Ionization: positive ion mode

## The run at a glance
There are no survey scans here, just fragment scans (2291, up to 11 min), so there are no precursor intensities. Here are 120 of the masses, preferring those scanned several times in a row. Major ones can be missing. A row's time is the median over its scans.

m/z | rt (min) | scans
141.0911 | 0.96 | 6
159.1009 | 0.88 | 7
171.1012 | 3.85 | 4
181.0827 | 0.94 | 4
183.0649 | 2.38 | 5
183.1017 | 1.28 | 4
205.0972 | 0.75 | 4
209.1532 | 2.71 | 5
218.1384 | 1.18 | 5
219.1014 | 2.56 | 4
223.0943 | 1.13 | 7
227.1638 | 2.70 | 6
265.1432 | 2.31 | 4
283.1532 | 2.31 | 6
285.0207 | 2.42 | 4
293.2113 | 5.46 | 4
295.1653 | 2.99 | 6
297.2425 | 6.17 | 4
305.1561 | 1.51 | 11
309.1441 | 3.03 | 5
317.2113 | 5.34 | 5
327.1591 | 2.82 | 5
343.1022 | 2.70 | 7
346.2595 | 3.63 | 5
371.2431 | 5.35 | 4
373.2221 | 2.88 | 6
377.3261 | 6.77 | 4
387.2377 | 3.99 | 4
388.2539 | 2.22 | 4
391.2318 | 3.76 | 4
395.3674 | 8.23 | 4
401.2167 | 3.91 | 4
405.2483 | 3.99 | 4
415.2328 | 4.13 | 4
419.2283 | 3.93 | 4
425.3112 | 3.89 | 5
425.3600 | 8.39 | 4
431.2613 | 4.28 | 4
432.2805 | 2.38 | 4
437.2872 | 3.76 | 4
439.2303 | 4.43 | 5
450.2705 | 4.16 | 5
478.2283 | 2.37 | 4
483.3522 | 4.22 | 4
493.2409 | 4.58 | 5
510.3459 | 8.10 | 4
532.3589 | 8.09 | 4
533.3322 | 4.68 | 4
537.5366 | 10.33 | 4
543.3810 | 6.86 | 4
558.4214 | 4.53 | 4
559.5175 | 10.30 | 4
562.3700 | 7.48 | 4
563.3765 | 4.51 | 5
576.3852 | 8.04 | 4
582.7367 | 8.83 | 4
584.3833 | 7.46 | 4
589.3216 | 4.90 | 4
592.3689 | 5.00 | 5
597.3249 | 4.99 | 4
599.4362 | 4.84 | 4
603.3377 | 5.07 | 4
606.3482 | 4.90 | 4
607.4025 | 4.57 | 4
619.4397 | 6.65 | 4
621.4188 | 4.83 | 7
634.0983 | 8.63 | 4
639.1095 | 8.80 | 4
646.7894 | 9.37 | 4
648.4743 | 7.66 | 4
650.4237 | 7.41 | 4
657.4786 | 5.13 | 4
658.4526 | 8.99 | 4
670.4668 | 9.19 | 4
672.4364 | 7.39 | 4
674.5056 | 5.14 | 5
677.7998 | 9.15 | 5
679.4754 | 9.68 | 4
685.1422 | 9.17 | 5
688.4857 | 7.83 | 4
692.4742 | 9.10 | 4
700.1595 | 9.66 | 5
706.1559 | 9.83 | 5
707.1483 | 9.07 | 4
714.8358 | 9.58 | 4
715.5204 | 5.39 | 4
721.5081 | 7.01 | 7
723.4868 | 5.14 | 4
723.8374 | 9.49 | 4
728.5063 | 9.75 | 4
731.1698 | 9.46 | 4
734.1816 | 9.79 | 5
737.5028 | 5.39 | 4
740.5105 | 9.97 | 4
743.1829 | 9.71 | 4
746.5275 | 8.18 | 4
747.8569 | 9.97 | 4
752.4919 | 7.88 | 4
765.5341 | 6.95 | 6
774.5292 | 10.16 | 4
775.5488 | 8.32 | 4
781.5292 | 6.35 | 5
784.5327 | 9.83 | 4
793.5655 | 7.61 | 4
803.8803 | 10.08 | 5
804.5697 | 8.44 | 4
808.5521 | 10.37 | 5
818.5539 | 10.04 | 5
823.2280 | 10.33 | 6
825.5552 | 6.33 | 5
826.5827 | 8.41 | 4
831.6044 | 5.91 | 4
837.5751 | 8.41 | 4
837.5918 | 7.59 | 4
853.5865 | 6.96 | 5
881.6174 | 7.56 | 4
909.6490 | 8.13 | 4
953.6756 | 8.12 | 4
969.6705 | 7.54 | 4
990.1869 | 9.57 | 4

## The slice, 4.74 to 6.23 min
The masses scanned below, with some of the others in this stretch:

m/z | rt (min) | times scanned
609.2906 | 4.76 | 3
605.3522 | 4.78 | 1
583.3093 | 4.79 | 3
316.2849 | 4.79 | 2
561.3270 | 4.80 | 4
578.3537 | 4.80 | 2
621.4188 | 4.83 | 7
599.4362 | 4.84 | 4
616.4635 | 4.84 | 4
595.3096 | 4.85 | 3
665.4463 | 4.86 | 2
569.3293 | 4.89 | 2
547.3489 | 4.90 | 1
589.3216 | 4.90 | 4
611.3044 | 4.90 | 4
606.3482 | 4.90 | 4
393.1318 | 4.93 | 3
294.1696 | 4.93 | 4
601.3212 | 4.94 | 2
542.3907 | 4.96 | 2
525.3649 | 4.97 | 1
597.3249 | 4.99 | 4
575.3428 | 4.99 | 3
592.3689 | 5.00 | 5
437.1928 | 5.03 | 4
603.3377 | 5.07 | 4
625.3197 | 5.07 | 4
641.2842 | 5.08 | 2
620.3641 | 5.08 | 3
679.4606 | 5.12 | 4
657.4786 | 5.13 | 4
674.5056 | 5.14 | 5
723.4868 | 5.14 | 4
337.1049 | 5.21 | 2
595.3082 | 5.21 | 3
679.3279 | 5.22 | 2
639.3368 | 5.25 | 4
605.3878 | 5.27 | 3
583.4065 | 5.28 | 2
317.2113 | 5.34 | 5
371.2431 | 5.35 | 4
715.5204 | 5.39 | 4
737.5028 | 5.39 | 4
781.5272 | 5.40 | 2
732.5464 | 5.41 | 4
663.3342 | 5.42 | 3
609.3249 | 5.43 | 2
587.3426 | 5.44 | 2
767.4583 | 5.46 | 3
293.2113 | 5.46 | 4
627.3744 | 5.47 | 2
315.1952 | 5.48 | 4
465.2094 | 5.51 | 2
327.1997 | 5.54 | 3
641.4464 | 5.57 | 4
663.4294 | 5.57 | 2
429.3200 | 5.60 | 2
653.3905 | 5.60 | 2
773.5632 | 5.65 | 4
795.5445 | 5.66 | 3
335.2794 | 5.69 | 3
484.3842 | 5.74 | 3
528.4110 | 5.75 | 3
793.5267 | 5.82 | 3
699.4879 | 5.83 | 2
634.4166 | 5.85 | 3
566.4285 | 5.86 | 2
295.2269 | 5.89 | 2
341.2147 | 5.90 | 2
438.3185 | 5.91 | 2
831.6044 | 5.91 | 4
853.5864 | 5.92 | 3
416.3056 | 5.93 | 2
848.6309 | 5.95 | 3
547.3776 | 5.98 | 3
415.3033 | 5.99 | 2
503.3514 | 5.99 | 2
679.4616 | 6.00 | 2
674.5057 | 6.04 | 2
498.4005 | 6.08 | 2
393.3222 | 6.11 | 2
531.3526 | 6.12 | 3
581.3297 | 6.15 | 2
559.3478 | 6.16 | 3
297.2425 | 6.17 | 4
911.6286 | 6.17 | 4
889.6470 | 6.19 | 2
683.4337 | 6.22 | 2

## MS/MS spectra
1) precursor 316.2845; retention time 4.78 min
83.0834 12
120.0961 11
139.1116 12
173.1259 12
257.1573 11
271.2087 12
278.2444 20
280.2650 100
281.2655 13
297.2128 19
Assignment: Tentative composition C18H38NO3+.

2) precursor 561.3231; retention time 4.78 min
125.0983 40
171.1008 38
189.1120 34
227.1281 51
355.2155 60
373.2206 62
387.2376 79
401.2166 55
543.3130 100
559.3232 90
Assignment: Mass differences fit H2O to 543.3130. No formula scored well. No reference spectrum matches.

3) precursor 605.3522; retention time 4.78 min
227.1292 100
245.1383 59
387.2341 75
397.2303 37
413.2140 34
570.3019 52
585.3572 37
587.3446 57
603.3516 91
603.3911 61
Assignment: The ion is C30H53O12+. A better scan would help confirm this.

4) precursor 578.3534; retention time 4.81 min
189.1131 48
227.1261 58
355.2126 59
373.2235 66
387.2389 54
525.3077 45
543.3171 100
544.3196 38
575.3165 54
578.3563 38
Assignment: The ion is C28H52NO11+. This ion alone may not settle the call.

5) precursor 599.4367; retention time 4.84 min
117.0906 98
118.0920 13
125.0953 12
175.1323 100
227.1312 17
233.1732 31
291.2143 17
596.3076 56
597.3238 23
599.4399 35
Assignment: [M+H]+ of C30H62O11: PPG (10), CC(O)COC(C)COC(C)COC(C)COC(C)COC(C)COC(C)COC(C)COC(C)COC(C)CO, or an isomer much like it. Likely class: Organooxygen compounds.
Fragment ions:
- 599.4399: precursor
- 233.1732: C12H25O4+
- 175.1323: C9H19O3+
- 125.0953: C8H13O+
- 117.0906: C6H13O2+
Ranked candidates for C30H62O11 [M+H]+:
- PPG (10), CC(O)COC(C)COC(C)COC(C)COC(C)COC(C)COC(C)COC(C)COC(C)COC(C)CO, p=42%
- CC(O)COC(C)COC(C)COC(C)COC(C)COCC(C)OCC(C)OCC(C)OCC(C)OCC(C)O, p=13%
- something else, p=45%

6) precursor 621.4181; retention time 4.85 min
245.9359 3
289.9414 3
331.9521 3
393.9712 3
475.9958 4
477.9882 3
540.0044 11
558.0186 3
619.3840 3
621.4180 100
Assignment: Elutes with scan 5, and the two masses fit one molecule, C30H62O11, as [M+H]+ there and [M+Na]+ here. The ion is then C30H62NaO11+.

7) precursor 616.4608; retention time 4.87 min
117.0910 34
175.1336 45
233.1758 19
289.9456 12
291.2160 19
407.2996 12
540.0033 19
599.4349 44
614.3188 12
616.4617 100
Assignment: Comes out with scan 5, and together they fit one molecule, C30H62O11, as [M+H]+ there and [M+NH4]+ here. That would make the ion C30H66NO11+.

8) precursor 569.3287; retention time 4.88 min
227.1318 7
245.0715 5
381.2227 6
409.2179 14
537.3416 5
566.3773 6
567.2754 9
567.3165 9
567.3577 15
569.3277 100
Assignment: Tentative composition C30H49O10+. A better scan would help confirm this.

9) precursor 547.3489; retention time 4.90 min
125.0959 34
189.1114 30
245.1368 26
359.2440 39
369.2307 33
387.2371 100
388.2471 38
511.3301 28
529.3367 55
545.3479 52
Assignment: Mass differences fit H2O to 529.3367. Low-mass fragments fit 125.0959 C8H13O+. No formula scored well. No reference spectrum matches.

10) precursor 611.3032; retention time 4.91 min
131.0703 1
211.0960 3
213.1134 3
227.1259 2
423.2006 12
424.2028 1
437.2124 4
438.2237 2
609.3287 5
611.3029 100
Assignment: Tentative composition C29H48NaO12+. A better scan would help confirm this.
Fragment ions:
- 611.3029: precursor
- 438.2237: C23H34O8+•
- 437.2124: C21H34NaO8+
- 423.2006: C22H31O8+
- 211.0960: C11H15O4+
- 131.0703: C6H11O3+

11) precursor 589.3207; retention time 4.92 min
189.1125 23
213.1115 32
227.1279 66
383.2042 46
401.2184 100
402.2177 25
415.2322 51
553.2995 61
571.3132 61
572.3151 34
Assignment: The ion is C29H49O12+. Likely class: Glycerolipids.
Fragment ions:
- 572.3151: C29H48O11+•
- 553.2995: C29H45O10+ loss of 2 H2O
- 415.2322: C21H35O8+
- 383.2042: C20H31O7+
- 227.1279: C12H19O4+
- 213.1115: C11H17O4+
- 189.1125: C9H17O4+

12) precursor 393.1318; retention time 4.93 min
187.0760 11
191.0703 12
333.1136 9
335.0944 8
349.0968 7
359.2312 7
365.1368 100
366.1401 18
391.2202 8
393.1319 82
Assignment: [M+H-H2O]+ of C23H22O7; a weak lead is Tephrosin, COc1cc2c(cc1OC)C1(O)C(=O)c3ccc4c(c3OC1CO2)C=CC(C)(C)O4 or something close to it.
Fragment ions:
- 393.1319: precursor
- 365.1368: C22H21O5+ loss of CO
- 191.0703: C11H11O3+
Ranked candidates for C23H22O7 [M+H-H2O]+:
- Tephrosin, COc1cc2c(cc1OC)C1(O)C(=O)c3ccc4c(c3OC1CO2)C=CC(C)(C)O4, p=7%
- Sarcolobine, COc1cc2c(cc1OC)C1(O)C(=O)c3ccc4c(c3OC1CO2)C1C(O4)C1(C)C, p=3%
- something else, p=90%

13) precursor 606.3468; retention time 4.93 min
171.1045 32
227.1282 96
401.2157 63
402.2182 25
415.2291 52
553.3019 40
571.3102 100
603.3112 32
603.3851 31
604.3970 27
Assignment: The ion is C29H52NO12+.

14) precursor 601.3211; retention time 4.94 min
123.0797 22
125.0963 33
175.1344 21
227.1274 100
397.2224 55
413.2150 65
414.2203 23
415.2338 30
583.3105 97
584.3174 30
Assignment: The ion is C30H49O12+. A better scan would help confirm this.
Fragment ions:
- 584.3174: C30H48O11+•
- 583.3105: C30H47O11+ loss of H2O
- 413.2150: C21H33O8+
- 397.2224: C21H33O7+
- 227.1274: C12H19O4+
- 125.0963: C8H13O+
- 123.0797: C8H11O+

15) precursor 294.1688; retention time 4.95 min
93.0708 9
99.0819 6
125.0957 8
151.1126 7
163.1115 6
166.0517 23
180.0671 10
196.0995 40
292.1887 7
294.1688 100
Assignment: Tentative composition C16H24NO4+. A better scan would help confirm this.

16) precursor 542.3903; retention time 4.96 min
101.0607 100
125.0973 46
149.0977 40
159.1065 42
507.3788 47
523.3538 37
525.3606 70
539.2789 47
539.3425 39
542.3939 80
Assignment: No formula scored well. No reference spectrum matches.

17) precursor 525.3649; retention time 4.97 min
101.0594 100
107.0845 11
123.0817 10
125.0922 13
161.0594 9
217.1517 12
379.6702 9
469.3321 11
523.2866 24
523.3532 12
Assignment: Tentative composition C26H53O10+. A better scan would help confirm this.
Fragment ions:
- 161.0594: C10H9O2+
- 107.0845: C8H11+
- 101.0594: C5H9O2+

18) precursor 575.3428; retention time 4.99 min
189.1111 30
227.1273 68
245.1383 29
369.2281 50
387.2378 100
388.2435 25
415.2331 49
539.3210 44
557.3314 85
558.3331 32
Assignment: Tentative composition C29H51O11+.
Fragment ions:
- 557.3314: C29H49O10+ loss of H2O
- 539.3210: C29H47O9+ loss of 2 H2O
- 415.2331: C21H35O8+
- 387.2378: C20H35O7+
- 245.1383: C12H21O5+
- 227.1273: C12H19O4+
- 189.1111: C9H17O4+

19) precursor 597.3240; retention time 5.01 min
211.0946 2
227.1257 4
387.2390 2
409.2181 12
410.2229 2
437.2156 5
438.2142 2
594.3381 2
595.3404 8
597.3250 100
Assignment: The ion is C29H50NaO11+. This ion alone may not settle the call.

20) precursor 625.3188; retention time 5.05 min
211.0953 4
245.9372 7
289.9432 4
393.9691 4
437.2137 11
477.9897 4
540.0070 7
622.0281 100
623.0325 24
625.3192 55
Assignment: Tentative composition C30H50NaO12+. This ion alone may not settle the call. Some main peaks are unassigned, so the spectrum may be mixed.

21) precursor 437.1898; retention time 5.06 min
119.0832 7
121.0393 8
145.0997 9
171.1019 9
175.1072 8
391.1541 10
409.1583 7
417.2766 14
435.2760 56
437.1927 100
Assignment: Mass differences fit C2H4 to 409.1583. Low-mass fragments fit 171.1019 C9H15O3+. No formula scored well. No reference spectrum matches.

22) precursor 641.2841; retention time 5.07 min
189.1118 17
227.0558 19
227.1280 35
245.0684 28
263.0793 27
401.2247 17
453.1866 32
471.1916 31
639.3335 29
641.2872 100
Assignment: No formula scored well. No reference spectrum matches.

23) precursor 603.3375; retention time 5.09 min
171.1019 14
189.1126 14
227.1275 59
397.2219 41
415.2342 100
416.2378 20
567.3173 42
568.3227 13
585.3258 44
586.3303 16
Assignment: The ion is C30H51O12+.
Fragment ions:
- 585.3258: C30H49O11+ loss of H2O
- 567.3173: C30H47O10+ loss of 2 H2O
- 397.2219: C21H33O7+
- 227.1275: C12H19O4+
- 189.1126: C9H17O4+
- 171.1019: C9H15O3+

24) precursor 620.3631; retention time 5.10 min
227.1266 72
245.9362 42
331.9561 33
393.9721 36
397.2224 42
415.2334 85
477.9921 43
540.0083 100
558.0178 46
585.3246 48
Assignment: Tentative composition C30H54NO12+. Some main peaks are unassigned, so the spectrum may be mixed.

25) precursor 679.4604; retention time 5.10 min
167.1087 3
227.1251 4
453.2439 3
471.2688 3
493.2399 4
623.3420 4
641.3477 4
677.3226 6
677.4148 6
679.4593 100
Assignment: The ion is C33H68NaO12+. This ion alone may not settle the call.

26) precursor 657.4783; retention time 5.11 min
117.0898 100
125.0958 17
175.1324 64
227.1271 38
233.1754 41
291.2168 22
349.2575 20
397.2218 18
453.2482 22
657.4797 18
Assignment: Likely PPG (11), CC(O)COC(C)COC(C)COC(C)COC(C)COC(C)COC(C)COC(C)COC(C)COC(C)COC(C)CO (C33H68O12, [M+H]+). A better scan would help confirm this.
Fragment ions:
- 657.4797: precursor
- 349.2575: C18H37O6+
- 291.2168: C15H31O5+
- 227.1271: C12H19O4+
- 175.1324: C9H19O3+
- 125.0958: C8H13O+
- 117.0898: C6H13O2+
Ranked candidates for C33H68O12 [M+H]+:
- PPG (11), CC(O)COC(C)COC(C)COC(C)COC(C)COC(C)COC(C)COC(C)COC(C)COC(C)COC(C)CO, p=78%
- something else, p=22%

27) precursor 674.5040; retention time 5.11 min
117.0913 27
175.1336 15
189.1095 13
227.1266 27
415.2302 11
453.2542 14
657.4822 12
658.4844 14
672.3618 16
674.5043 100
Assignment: Appears at about the same time as scan 26, and together they fit one molecule, C33H68O12, as [M+H]+ there and [M+NH4]+ here. The ion is then C33H72NO12+.

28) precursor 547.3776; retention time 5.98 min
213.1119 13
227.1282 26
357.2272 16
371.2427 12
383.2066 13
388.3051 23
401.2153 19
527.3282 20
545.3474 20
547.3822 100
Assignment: No formula scored well. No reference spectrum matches.

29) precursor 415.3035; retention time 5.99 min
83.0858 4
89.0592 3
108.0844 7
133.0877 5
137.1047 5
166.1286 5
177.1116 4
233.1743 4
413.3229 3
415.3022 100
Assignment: Tentative composition C21H44NaO6+. This ion alone may not settle the call.

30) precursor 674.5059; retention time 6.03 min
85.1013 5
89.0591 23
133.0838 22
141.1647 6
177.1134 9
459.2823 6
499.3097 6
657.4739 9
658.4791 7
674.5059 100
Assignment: Tentative composition C33H72NO12+.

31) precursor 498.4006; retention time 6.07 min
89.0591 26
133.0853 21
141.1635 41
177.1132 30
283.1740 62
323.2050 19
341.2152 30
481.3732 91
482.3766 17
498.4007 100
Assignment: [M+NH4]+ of C25H52O8; a weak lead is CCCCCCCCCCOCC(C)OCCOCCOCCOCCOCCOCCO or something close to it.
Fragment ions:
- 498.4007: precursor
- 481.3732: C25H53O8+ loss of NH3
- 341.2152: C15H33O8+
- 283.1740: C12H27O7+
- 141.1635: C10H21+
- 133.0853: C6H13O3+
- 89.0591: C4H9O2+

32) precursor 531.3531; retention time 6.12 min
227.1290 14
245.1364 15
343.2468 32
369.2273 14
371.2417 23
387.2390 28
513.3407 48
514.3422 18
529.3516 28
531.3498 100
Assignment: Mass differences fit H2O to 513.3407. No formula scored well. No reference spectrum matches.

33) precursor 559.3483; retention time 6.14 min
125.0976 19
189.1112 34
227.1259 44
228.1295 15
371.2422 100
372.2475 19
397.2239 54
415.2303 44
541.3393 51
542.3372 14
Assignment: Tentative composition C29H51O10+. A better scan would help confirm this.

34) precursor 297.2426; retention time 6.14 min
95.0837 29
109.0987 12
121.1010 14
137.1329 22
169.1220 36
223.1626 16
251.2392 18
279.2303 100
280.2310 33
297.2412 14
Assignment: The ion is C18H33O3+. A better scan would help confirm this.
Fragment ions:
- 297.2412: precursor
- 279.2303: C18H31O2+ loss of H2O
- 169.1220: C10H17O2+
- 137.1329: C10H17+
- 121.1010: C9H13+

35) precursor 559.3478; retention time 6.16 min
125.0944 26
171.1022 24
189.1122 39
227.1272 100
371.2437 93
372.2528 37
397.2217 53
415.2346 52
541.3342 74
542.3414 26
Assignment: Tentative composition C29H51O10+.
Fragment ions:
- 542.3414: C29H50O9+•
- 541.3342: C29H49O9+ loss of H2O
- 397.2217: C21H33O7+
- 227.1272: C12H19O4+
- 189.1122: C9H17O4+

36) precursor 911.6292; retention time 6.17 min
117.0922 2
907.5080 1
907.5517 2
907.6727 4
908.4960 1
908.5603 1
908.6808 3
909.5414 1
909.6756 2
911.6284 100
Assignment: Tentative composition C45H92NaO16+. This ion alone may not settle the call.

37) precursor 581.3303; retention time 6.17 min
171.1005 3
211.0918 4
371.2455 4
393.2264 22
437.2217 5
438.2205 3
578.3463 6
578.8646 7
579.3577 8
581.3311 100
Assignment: The ion is C29H50NaO10+. A better scan would help confirm this.

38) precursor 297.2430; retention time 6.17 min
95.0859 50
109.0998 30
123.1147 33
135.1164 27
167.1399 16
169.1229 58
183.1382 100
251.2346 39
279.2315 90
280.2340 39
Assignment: The ion is C18H33O3+.

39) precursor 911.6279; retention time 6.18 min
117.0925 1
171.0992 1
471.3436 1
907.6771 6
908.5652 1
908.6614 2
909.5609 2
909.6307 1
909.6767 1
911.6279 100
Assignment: Tentative composition C45H92NaO16+. This ion alone may not settle the call.

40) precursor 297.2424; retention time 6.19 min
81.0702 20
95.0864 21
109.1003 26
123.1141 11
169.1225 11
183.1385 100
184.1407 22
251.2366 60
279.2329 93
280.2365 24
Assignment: The ion is C18H33O3+. A better scan would help confirm this.

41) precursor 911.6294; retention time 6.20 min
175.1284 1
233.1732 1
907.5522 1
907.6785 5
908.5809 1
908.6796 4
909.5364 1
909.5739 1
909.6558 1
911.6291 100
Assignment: The ion is C45H92NaO16+. This ion alone may not settle the call.

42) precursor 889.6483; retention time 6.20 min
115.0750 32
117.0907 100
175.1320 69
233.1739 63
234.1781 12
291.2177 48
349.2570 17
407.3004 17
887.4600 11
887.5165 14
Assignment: Tentatively CC(O)COC(C)COC(C)COC(C)COC(C)COC(C)COC(C)COC(C)COC(C)COC(C)COC(C)COC(C)COC(C)COC(C)COC(C)CO (C45H92O16, [M+H]+).
Fragment ions:
- 407.3004: C21H43O7+
- 349.2570: C18H37O6+
- 233.1739: C12H25O4+
- 175.1320: C9H19O3+
- 117.0907: C6H13O2+
- 115.0750: C6H11O2+
Ranked candidates for C45H92O16 [M+H]+:
- CC(O)COC(C)COC(C)COC(C)COC(C)COC(C)COC(C)COC(C)COC(C)COC(C)COC(C)COC(C)COC(C)COC(C)COC(C)CO, p=65%
- something else, p=35%

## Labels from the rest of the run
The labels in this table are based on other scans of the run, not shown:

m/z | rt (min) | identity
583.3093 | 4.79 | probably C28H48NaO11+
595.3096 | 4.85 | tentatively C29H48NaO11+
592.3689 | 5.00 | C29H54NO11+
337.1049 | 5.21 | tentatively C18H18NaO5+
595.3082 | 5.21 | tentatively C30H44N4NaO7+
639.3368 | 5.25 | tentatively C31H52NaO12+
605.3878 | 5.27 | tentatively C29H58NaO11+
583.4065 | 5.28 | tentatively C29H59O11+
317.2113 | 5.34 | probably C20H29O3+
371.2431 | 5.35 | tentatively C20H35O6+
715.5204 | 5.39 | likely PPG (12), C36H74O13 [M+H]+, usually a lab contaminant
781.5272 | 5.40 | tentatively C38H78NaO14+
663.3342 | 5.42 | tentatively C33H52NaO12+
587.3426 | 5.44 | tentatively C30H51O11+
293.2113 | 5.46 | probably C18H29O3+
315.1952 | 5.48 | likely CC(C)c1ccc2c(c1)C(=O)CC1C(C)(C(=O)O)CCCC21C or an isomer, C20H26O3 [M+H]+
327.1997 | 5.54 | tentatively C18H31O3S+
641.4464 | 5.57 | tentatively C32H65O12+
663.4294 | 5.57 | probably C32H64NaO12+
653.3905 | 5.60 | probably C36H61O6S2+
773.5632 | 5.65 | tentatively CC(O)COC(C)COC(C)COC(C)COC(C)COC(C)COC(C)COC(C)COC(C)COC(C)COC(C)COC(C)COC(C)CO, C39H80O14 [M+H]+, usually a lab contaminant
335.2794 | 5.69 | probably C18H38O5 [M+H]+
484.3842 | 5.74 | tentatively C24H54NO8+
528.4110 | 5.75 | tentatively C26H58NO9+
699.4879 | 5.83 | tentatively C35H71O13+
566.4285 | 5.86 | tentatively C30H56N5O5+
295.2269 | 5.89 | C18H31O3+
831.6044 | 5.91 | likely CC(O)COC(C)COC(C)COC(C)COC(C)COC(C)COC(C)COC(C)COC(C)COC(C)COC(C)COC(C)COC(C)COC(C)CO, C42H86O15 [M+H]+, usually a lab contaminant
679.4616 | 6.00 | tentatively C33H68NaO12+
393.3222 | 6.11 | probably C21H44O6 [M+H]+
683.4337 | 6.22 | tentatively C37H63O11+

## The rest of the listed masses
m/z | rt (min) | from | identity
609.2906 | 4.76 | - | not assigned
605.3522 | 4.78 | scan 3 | probably C30H53O12+
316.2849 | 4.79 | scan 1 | tentatively C18H38NO3+
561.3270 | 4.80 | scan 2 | not assigned
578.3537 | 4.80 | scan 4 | probably C28H52NO11+
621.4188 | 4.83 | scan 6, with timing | probably [M+Na]+ of the molecule that gives 599.4362 (PPG (10) or an isomer), usually a lab contaminant
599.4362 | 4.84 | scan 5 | PPG (10) or an isomer, C30H62O11 [M+H]+, usually a lab contaminant
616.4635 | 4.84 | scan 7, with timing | probably [M+NH4]+ of the molecule that gives 599.4362 (PPG (10) or an isomer), usually a lab contaminant
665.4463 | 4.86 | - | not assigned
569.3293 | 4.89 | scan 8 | tentatively C30H49O10+
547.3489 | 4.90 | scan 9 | not assigned
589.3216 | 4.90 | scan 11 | C29H49O12+
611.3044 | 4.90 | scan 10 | tentatively C29H48NaO12+
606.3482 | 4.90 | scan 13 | probably C29H52NO12+
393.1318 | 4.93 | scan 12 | tentatively Tephrosin or an isomer, C23H22O7 [M+H-H2O]+
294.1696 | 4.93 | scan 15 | tentatively C16H24NO4+
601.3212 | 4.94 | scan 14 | probably C30H49O12+
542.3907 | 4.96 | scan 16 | not assigned
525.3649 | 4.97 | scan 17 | tentatively C26H53O10+
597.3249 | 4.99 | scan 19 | probably C29H50NaO11+
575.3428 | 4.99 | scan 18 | tentatively C29H51O11+
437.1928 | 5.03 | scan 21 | not assigned
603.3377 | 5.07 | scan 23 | C30H51O12+
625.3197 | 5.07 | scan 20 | tentatively C30H50NaO12+ (the spectrum may be mixed)
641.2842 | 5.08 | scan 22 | not assigned
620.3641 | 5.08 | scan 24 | tentatively C30H54NO12+ (the spectrum may be mixed)
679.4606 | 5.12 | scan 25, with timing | probably [M+Na]+ of the molecule that gives 657.4786 (likely PPG (11)), usually a lab contaminant
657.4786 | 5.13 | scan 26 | likely PPG (11), C33H68O12 [M+H]+, usually a lab contaminant
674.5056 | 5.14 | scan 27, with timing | probably [M+NH4]+ of the molecule that gives 657.4786 (likely PPG (11)), usually a lab contaminant
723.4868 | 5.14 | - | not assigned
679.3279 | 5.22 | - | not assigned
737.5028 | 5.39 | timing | probably [M+Na]+ of the molecule that gives 715.5204 (likely PPG (12)), usually a lab contaminant
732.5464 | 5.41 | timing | probably [M+NH4]+ of the molecule that gives 715.5204 (likely PPG (12)), usually a lab contaminant
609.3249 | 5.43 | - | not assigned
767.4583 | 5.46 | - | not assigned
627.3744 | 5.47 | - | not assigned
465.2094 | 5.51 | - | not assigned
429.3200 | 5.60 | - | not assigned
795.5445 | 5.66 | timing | probably [M+Na]+ of the molecule that gives 773.5632 (C39H80O14), usually a lab contaminant
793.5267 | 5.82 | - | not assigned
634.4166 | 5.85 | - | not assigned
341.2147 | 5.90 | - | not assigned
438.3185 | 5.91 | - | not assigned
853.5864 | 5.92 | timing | probably [M+Na]+ of the molecule that gives 831.6044 (C42H86O15), usually a lab contaminant
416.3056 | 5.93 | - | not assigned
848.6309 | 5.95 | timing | probably [M+NH4]+ of the molecule that gives 831.6044 (C42H86O15), usually a lab contaminant
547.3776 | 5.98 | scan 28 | not assigned
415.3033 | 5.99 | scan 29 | tentatively C21H44NaO6+
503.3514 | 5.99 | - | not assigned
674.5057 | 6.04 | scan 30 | tentatively C33H72NO12+
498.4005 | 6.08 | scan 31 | tentatively CCCCCCCCCCOCC(C)OCCOCCOCCOCCOCCOCCO or an isomer, C25H52O8 [M+NH4]+, usually a lab contaminant
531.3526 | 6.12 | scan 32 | not assigned
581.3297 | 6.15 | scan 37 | probably C29H50NaO10+
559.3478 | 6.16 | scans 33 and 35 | tentatively C29H51O10+
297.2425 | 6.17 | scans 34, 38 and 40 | probably C18H33O3+
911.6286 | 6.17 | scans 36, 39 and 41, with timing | probably [M+Na]+ of the molecule that gives 889.6470 (C45H92O16), usually a lab contaminant
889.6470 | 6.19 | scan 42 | tentatively CC(O)COC(C)COC(C)COC(C)COC(C)COC(C)COC(C)COC(C)COC(C)COC(C)COC(C)COC(C)COC(C)COC(C)COC(C)CO, C45H92O16 [M+H]+, usually a lab contaminant

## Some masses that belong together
- At 4.84 min, 3 masses probably come from one molecule, PPG (10) or an isomer (C30H62O11), usually a lab contaminant: 599.4362 [M+H]+, 621.4188 [M+Na]+ and 616.4635 [M+NH4]+.
- At 5.13 min, 3 masses probably come from one molecule, likely PPG (11) (C33H68O12), usually a lab contaminant: 657.4786 [M+H]+, 679.4606 [M+Na]+ and 674.5056 [M+NH4]+.
- At 5.39 min, 3 masses probably come from one molecule, likely PPG (12) (C36H74O13), usually a lab contaminant: 715.5204 [M+H]+, 737.5028 [M+Na]+ and 732.5464 [M+NH4]+.
- At 5.65 min, 2 masses probably come from one molecule, tentatively CC(O)COC(C)COC(C)COC(C)COC(C)COC(C)COC(C)COC(C)COC(C)COC(C)COC(C)COC(C)COC(C)CO (C39H80O14), usually a lab contaminant: 773.5632 [M+H]+ and 795.5445 [M+Na]+.
- At 5.91 min, 3 masses probably come from one molecule, likely CC(O)COC(C)COC(C)COC(C)COC(C)COC(C)COC(C)COC(C)COC(C)COC(C)COC(C)COC(C)COC(C)COC(C)CO (C42H86O15), usually a lab contaminant: 831.6044 [M+H]+, 853.5864 [M+Na]+ and 848.6309 [M+NH4]+.
- At 6.19 min, 2 masses probably come from one molecule, tentatively CC(O)COC(C)COC(C)COC(C)COC(C)COC(C)COC(C)COC(C)COC(C)COC(C)COC(C)COC(C)COC(C)COC(C)COC(C)CO (C45H92O16), usually a lab contaminant: 889.6470 [M+H]+ and 911.6286 [M+Na]+.